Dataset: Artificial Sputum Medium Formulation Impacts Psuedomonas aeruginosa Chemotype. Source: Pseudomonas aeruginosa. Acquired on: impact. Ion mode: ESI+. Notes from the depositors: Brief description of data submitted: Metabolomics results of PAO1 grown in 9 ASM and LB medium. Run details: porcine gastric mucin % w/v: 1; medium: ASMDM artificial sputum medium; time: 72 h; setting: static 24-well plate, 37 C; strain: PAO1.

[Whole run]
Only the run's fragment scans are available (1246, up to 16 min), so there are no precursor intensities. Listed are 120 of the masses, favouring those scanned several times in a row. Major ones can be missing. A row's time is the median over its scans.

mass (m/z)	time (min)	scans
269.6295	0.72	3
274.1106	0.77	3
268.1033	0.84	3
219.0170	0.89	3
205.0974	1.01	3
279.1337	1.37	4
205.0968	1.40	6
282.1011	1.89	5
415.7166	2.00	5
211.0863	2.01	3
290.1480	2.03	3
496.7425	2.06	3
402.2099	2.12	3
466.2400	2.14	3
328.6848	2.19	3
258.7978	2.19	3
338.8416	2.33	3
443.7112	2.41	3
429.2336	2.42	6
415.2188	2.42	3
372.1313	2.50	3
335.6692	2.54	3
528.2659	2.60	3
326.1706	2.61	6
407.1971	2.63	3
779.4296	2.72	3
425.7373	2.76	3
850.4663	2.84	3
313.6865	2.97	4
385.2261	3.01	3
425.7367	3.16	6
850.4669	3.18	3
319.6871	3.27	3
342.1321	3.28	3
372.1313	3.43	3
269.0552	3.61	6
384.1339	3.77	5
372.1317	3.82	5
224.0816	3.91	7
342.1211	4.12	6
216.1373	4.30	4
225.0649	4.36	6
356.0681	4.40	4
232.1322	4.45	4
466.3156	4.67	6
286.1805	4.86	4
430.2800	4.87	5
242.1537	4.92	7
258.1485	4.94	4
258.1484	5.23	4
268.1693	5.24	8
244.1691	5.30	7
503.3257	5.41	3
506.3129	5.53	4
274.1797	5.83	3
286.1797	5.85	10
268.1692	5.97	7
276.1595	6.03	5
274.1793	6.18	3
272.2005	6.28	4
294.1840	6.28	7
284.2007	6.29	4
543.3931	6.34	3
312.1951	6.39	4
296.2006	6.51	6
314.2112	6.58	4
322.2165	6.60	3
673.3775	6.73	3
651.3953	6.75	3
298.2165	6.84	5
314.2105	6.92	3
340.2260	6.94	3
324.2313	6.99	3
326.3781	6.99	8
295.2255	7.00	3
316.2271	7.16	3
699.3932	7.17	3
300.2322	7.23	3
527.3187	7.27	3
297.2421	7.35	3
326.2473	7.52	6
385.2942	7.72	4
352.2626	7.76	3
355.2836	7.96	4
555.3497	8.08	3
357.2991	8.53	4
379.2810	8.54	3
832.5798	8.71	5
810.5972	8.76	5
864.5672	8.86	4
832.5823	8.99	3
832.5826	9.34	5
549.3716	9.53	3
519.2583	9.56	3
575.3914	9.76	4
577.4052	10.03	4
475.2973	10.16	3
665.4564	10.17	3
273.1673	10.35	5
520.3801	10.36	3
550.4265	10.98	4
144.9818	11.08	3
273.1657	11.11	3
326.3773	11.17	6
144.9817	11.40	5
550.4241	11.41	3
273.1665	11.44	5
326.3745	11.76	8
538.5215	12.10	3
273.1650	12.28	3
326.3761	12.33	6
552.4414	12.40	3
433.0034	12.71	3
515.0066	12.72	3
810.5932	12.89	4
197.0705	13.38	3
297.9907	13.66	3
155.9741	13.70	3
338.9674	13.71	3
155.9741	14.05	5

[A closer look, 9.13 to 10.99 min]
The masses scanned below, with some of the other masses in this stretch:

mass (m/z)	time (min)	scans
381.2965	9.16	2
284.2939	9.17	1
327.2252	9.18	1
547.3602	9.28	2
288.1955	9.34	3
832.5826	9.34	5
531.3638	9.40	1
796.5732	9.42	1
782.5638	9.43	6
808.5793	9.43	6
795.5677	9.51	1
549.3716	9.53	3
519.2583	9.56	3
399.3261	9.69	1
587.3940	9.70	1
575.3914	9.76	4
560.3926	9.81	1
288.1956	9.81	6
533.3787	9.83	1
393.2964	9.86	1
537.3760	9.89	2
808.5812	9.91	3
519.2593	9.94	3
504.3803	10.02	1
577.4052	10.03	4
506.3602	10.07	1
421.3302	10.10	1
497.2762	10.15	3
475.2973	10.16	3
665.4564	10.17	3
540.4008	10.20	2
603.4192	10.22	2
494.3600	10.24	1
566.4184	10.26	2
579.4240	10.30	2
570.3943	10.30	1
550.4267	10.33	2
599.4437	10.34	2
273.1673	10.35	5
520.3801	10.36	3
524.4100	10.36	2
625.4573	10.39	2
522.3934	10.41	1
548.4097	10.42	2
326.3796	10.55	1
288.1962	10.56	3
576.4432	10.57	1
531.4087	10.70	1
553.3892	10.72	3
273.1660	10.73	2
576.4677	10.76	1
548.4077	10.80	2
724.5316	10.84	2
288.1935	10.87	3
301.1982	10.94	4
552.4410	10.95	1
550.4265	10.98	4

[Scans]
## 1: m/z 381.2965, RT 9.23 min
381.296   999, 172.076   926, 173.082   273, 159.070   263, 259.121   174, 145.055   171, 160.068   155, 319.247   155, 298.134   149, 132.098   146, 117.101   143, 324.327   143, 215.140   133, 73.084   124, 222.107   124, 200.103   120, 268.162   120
The ion is C21H42NaO4+. Another ion of the same compound would help confirm this. Much of the strong signal is not assigned to this ion.

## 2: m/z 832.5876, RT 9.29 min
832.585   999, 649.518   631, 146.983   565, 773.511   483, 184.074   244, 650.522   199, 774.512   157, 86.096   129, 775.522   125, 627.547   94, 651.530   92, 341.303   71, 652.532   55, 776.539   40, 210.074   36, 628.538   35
Ion formula probably C46H84NNaO8P+.
Peak formulas, by exact mass:
832.585 C46H84NNaO8P+ (precursor)
775.522 C43H77NaO8P+ (C3H7N lost)
773.511 C43H75NaO8P+ (C3H9N lost)
341.303 C21H41O3+
146.983 C4H4O4P+
86.096 C5H12N+

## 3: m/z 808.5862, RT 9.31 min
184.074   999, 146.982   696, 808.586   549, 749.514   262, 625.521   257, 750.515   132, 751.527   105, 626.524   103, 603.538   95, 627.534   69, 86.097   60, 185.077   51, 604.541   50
Probably PC 38:5, C46H82NO8P, as [M+H]+. This scan alone may not settle the call.
Peak formulas, by exact mass:
808.586 C46H83NO8P+ (precursor)
751.527 C43H76O8P+ (C3H7N lost)
749.514 C43H74O8P+ (C3H9N lost)
627.534 C41H71O4+
625.521 C41H69O4+
603.538 C39H71O4+
146.982 C4H4O4P+
86.097 C5H12N+

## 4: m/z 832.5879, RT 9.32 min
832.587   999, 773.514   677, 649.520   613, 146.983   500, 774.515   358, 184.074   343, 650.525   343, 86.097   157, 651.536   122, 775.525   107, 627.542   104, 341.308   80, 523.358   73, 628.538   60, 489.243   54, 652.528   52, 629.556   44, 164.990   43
Ion C48H83NO8P+, likely [M+H]+ of C48H82NO8P; structure open. This scan alone may not settle the call.
Peak formulas, by exact mass:
832.587 C48H83NO8P+ (precursor)
775.525 C45H76O8P+ (C3H7N lost)
773.514 C45H74O8P+ (C3H9N lost)
651.536 C43H71O4+
146.983 C4H4O4P+
86.097 C5H12N+

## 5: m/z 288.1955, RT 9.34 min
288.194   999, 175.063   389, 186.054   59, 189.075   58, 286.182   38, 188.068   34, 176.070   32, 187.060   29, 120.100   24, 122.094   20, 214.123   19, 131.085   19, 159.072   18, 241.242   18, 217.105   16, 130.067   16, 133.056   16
The ion is C18H26NO2+. This scan alone may not settle the call.
Peak formulas, by exact mass:
288.194 C18H26NO2+ (precursor)
214.123 C14H16NO+ (C4H10O lost)
176.070 C10H10NO2+
131.085 C10H11+

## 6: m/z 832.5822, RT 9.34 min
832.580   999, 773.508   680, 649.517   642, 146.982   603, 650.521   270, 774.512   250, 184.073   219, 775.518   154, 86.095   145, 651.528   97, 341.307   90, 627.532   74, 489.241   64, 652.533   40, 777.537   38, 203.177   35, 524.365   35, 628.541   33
Ion formula probably C46H84NNaO8P+.
Peak formulas, by exact mass:
832.580 C46H84NNaO8P+ (precursor)
775.518 C43H77NaO8P+ (C3H7N lost)
773.508 C43H75NaO8P+ (C3H9N lost)
146.982 C2H5NaO4P+
86.095 C5H12N+

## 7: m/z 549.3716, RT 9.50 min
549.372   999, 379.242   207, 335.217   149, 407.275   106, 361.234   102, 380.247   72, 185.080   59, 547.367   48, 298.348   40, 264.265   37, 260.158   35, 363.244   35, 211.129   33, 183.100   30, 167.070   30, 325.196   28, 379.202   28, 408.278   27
Ion formula probably C32H53O7+. This scan alone may not settle the call.

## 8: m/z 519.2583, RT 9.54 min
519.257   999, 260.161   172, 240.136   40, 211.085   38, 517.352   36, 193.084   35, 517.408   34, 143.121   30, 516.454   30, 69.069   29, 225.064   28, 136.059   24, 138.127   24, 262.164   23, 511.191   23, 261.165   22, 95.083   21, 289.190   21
By mass alone: 138.127 C9H16N+, 69.069 C5H9+. No confident formula. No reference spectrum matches.

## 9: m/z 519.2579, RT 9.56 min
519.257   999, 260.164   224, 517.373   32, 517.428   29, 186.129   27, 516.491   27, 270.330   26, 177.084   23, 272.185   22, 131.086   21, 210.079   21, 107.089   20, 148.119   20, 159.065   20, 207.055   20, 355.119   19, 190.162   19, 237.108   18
By mass alone: 131.086 C10H11+. No confident formula. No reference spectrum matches.

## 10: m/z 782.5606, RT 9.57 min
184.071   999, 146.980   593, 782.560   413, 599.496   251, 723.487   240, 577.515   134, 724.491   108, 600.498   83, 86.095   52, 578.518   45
Ion formula probably C42H82NNaO8P+.
Peak formulas, by exact mass:
782.560 C42H82NNaO8P+ (precursor)
723.487 C39H73NaO8P+ (C3H9N lost)
146.980 C2H5NaO4P+
86.095 C5H12N+

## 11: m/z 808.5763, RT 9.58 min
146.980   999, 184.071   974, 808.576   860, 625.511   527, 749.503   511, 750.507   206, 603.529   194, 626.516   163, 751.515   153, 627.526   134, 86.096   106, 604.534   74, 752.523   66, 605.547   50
Ion formula probably C46H83NO8P+. This scan alone may not settle the call.
Peak formulas, by exact mass:
808.576 C46H83NO8P+ (precursor)
752.523 C42H75NO8P+ (C4H8 lost)
749.503 C43H74O8P+ (C3H9N lost)
605.547 C39H73O4+
184.071 C5H15NO4P+
86.096 C5H12N+

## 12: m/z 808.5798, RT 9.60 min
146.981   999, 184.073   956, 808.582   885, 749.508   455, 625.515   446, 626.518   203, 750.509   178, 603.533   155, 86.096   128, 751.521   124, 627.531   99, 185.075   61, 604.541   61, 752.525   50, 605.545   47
Ion formula probably C46H83NO8P+. This scan alone may not settle the call.
Peak formulas, by exact mass:
808.582 C46H83NO8P+ (precursor)
751.521 C43H76O8P+ (C3H7N lost)
749.508 C43H74O8P+ (C3H9N lost)
627.531 C41H71O4+
605.545 C39H73O4+
603.533 C39H71O4+
184.073 C5H15NO4P+
86.096 C5H12N+

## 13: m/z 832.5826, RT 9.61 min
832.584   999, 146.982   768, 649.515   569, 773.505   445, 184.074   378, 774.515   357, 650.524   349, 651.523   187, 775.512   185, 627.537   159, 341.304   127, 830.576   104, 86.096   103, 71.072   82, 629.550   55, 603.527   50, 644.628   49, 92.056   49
Ion formula probably C46H84NNaO8P+.
Peak formulas, by exact mass:
832.584 C46H84NNaO8P+ (precursor)
773.505 C43H75NaO8P+ (C3H9N lost)
627.537 C41H71O4+
341.304 C21H41O3+
86.096 C5H12N+

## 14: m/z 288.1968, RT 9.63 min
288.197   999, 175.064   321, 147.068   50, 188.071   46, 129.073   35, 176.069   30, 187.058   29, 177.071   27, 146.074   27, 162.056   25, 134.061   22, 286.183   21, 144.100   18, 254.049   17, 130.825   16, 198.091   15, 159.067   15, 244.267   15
The ion is C18H26NO2+. This scan alone may not settle the call.

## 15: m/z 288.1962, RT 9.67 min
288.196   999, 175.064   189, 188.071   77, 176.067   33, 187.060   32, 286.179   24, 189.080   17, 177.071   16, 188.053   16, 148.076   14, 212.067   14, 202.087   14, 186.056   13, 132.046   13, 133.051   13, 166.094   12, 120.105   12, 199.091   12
The ion is C18H26NO2+. This scan alone may not settle the call.

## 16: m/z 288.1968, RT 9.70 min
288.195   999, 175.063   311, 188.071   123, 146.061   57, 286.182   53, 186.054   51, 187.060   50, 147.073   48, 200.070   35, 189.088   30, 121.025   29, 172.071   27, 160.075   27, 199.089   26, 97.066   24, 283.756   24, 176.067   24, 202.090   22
The ion is C18H26NO2+. Class: Quinolines and derivatives. This scan alone may not settle the call.
Peak formulas, by exact mass:
288.195 C18H26NO2+ (precursor)
188.071 C11H10NO2+
160.075 C10H10NO+
146.061 C9H8NO+
97.066 C6H9O+

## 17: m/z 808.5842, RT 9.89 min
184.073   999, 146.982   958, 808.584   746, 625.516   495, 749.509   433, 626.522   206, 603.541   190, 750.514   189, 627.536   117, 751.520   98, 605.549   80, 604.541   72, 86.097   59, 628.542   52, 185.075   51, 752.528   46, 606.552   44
Probably PC 38:5, C46H82NO8P, as [M+H]+. This scan alone may not settle the call.
Peak formulas, by exact mass:
808.584 C46H83NO8P+ (precursor)
751.520 C43H76O8P+ (C3H7N lost)
749.509 C43H74O8P+ (C3H9N lost)
627.536 C41H71O4+
606.552 C35H77NO4P+
605.549 C39H73O4+
184.073 C5H15NO4P+
86.097 C5H12N+

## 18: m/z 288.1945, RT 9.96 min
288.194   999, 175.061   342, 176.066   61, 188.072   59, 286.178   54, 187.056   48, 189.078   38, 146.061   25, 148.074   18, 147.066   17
The ion is C18H26NO2+. Class: Quinolines and derivatives. This scan alone may not settle the call.
Peak formulas, by exact mass:
288.194 C18H26NO2+ (precursor)
188.072 C11H10NO2+
148.074 C9H10NO+

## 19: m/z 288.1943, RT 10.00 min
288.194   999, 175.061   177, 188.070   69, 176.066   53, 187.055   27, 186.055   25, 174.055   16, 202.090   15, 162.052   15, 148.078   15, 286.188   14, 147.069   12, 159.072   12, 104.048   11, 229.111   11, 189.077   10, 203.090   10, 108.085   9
The ion is C18H26NO2+. This scan alone may not settle the call.
Peak formulas, by exact mass:
188.070 C11H10NO2+
174.055 C10H8NO2+
104.048 C7H6N+

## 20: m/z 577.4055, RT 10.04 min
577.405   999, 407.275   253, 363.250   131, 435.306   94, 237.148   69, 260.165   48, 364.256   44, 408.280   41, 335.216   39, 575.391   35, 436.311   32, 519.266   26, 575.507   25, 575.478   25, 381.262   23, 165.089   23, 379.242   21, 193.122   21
Ranked ion formulas (unconfirmed): C32H58NaO7+ 0.14. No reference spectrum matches.

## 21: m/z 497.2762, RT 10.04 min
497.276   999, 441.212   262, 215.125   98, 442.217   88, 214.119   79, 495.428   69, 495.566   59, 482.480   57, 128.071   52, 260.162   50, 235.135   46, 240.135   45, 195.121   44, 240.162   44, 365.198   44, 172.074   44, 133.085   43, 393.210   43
Tentatively Cc1c(C)c(S(=O)(=O)NC(N)=NCCCC(N)C(=O)OC(C)(C)C)c(C)c2c1OC(C)(C)CC2 (C24H40N4O5S, [M+H]+). This scan alone may not settle the call.
Peak formulas, by exact mass:
497.276 C24H41N4O5S+ (precursor)
441.212 C20H33N4O5S+ (C4H8 lost)
235.135 C11H23O3S+
172.074 C11H10NO+
128.071 C6H10NO2+
Possible structures for C24H40N4O5S [M+H]+ (probability):
Cc1c(C)c(S(=O)(=O)NC(N)=NCCCC(N)C(=O)OC(C)(C)C)c(C)c2c1OC(C)(C)CC2: 0.51
Cc1c(C)c(S(=O)(=O)NC(N)=NCCCCNC(=O)OC(C)(C)C)c(C)c2c1OC(C)(C)CC2: 0.04
not listed: 0.45

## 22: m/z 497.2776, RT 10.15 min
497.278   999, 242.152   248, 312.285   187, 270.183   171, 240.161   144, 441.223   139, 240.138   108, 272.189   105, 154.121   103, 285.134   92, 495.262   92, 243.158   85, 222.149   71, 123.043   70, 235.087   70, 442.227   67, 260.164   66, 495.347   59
Tentatively Cc1c(C)c(S(=O)(=O)NC(N)=NCCCC(N)C(=O)OC(C)(C)C)c(C)c2c1OC(C)(C)CC2 (C24H40N4O5S, [M+H]+). This scan alone may not settle the call.
Peak formulas, by exact mass:
497.278 C24H41N4O5S+ (precursor)
270.183 C18H24NO+
260.164 C16H22NO2+
242.152 C16H20NO+
222.149 C13H20NO2+
123.043 C7H7O2+
Possible structures for C24H40N4O5S [M+H]+ (probability):
Cc1c(C)c(S(=O)(=O)NC(N)=NCCCC(N)C(=O)OC(C)(C)C)c(C)c2c1OC(C)(C)CC2: 0.64
not listed: 0.36

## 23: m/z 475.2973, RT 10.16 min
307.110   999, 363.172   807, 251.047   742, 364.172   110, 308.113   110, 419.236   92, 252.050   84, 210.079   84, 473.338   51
Ion C28H44O4P+, likely [M+H]+ of C28H43O4P; structure open.
Peak formulas, by exact mass:
419.236 C24H36O4P+ (C4H8 lost)
363.172 C20H28O4P+
307.110 C16H20O4P+

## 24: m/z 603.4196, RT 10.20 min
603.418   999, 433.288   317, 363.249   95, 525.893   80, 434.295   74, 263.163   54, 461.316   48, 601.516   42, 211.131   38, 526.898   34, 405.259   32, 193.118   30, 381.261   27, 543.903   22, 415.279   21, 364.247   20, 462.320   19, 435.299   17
Ion formula probably C36H59O7+. This scan alone may not settle the call.

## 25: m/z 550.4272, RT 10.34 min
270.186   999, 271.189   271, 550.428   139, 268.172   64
Ion formula probably C36H56NO3+.
Peak formulas, by exact mass:
550.428 C36H56NO3+ (precursor)
270.186 C18H24NO+
Possible structures for C36H55NO3 [M+H]+ (probability):
CCCCCC=CCC=CCCCCCCCC(=O)OCCCCCCCCCc1cc(=O)c2ccccc2[nH]1 (in silico): 0.11
not listed: 0.89

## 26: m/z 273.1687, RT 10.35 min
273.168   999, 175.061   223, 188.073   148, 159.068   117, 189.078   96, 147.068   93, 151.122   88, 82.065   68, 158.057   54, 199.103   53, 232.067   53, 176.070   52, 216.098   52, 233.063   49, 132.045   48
By mass alone: 151.122 C9H15N2+, 82.065 C5H8N+. No confident formula. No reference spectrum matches.

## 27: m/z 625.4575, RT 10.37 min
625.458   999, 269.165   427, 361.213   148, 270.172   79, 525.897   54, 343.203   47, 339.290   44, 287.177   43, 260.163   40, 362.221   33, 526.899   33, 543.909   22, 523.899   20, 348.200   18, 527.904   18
Ranked ion formulas (unconfirmed): C38H61N2O5+ 0.14. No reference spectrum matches.

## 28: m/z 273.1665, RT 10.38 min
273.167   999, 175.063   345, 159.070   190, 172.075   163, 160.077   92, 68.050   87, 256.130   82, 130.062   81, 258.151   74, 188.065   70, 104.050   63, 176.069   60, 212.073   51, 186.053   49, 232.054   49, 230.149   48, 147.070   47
By mass alone: 104.050 C7H6N+, 68.050 C4H6N+. No confident formula. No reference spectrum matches.

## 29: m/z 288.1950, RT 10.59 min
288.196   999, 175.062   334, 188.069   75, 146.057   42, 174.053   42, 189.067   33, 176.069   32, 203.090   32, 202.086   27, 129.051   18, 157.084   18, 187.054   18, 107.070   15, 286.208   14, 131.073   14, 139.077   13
The ion is C18H26NO2+.
Peak formulas, by exact mass:
288.196 C18H26NO2+ (precursor)
202.086 C12H12NO2+ (C6H14 lost)
188.069 C11H10NO2+
176.069 C10H10NO2+
174.053 C10H8NO2+

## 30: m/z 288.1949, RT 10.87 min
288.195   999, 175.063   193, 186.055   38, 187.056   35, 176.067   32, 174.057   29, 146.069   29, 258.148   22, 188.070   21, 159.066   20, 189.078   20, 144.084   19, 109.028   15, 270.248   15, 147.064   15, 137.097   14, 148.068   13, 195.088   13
The ion is C18H26NO2+.
Peak formulas, by exact mass:
288.195 C18H26NO2+ (precursor)
258.148 C16H20NO2+ (C2H6 lost)
188.070 C11H10NO2+
137.097 C9H13O+
109.028 C6H5O2+

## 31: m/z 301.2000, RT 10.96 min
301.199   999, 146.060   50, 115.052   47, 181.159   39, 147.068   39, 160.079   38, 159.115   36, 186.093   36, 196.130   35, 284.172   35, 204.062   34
Level 4: C17H24N4O | [M+H]+.
Peak formulas, by exact mass:
301.199 C17H25N4O+ (precursor)
284.172 C17H22N3O+ (NH3 lost)
181.159 C12H21O+
159.115 C12H15+
146.060 C9H8NO+
115.052 C9H7+

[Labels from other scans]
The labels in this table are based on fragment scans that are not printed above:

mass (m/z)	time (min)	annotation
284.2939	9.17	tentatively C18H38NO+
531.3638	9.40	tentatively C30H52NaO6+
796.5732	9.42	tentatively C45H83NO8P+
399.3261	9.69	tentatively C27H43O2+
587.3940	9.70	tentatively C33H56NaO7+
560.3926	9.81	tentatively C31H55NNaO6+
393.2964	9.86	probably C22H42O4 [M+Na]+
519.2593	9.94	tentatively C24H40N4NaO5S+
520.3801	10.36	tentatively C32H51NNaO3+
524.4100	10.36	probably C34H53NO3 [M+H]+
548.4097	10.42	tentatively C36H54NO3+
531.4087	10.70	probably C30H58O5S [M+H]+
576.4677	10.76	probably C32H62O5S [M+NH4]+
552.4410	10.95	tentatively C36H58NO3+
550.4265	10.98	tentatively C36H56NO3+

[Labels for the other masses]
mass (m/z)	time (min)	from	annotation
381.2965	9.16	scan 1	probably C21H42NaO4+ (the spectrum may be mixed)
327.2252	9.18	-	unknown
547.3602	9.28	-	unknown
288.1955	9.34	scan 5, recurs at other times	probably C18H26NO2+ (perhaps background, or a peak's tail)
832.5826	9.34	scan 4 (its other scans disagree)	probably C48H82NO8P [M+H]+
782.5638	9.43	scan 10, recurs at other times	tentatively C42H82NNaO8P+ (perhaps background, or a peak's tail)
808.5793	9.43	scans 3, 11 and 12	likely PC 38:5, C46H82NO8P [M+H]+
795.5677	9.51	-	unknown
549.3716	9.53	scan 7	tentatively C32H53O7+
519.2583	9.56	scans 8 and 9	unknown
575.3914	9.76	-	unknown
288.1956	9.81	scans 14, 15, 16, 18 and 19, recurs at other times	probably C18H26NO2+ (perhaps background, or a peak's tail)
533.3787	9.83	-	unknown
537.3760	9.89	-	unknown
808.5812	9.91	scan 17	likely PC 38:5, C46H82NO8P [M+H]+
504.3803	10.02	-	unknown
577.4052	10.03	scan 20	unknown
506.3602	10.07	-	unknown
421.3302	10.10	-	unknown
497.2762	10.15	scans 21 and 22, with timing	tentatively Cc1c(C)c(S(=O)(=O)NC(N)=NCCCC(N)C(=O)OC(C)(C)C)c(C)c2c1OC(C)(C)CC2, C24H40N4O5S [M+H]+, though it may just be [M+Na]+ of the molecule that gives 475.2973 (C28H43O4P)
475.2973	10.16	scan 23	probably C28H43O4P [M+H]+
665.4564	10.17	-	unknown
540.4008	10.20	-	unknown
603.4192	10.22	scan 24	tentatively C36H59O7+
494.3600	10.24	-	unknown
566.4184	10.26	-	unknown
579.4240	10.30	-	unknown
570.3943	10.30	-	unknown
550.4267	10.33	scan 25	tentatively C36H56NO3+
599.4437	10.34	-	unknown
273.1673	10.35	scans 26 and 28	unknown
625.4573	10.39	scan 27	unknown
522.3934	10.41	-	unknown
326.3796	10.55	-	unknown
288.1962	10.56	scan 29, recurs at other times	C18H26NO2+ (perhaps background, or a peak's tail)
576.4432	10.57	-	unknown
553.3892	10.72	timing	probably [M+Na]+ of the molecule that gives 531.4087 (C30H58O5S)
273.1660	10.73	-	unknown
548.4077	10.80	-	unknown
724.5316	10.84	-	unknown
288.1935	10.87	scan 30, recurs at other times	C18H26NO2+ (perhaps background, or a peak's tail)
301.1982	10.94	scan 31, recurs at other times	probably C17H24N4O [M+H]+ (perhaps background, or a peak's tail)

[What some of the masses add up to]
- At 10.70 min, 2 masses probably come from one molecule, C30H58O5S: 531.4087 [M+H]+ and 553.3892 [M+Na]+.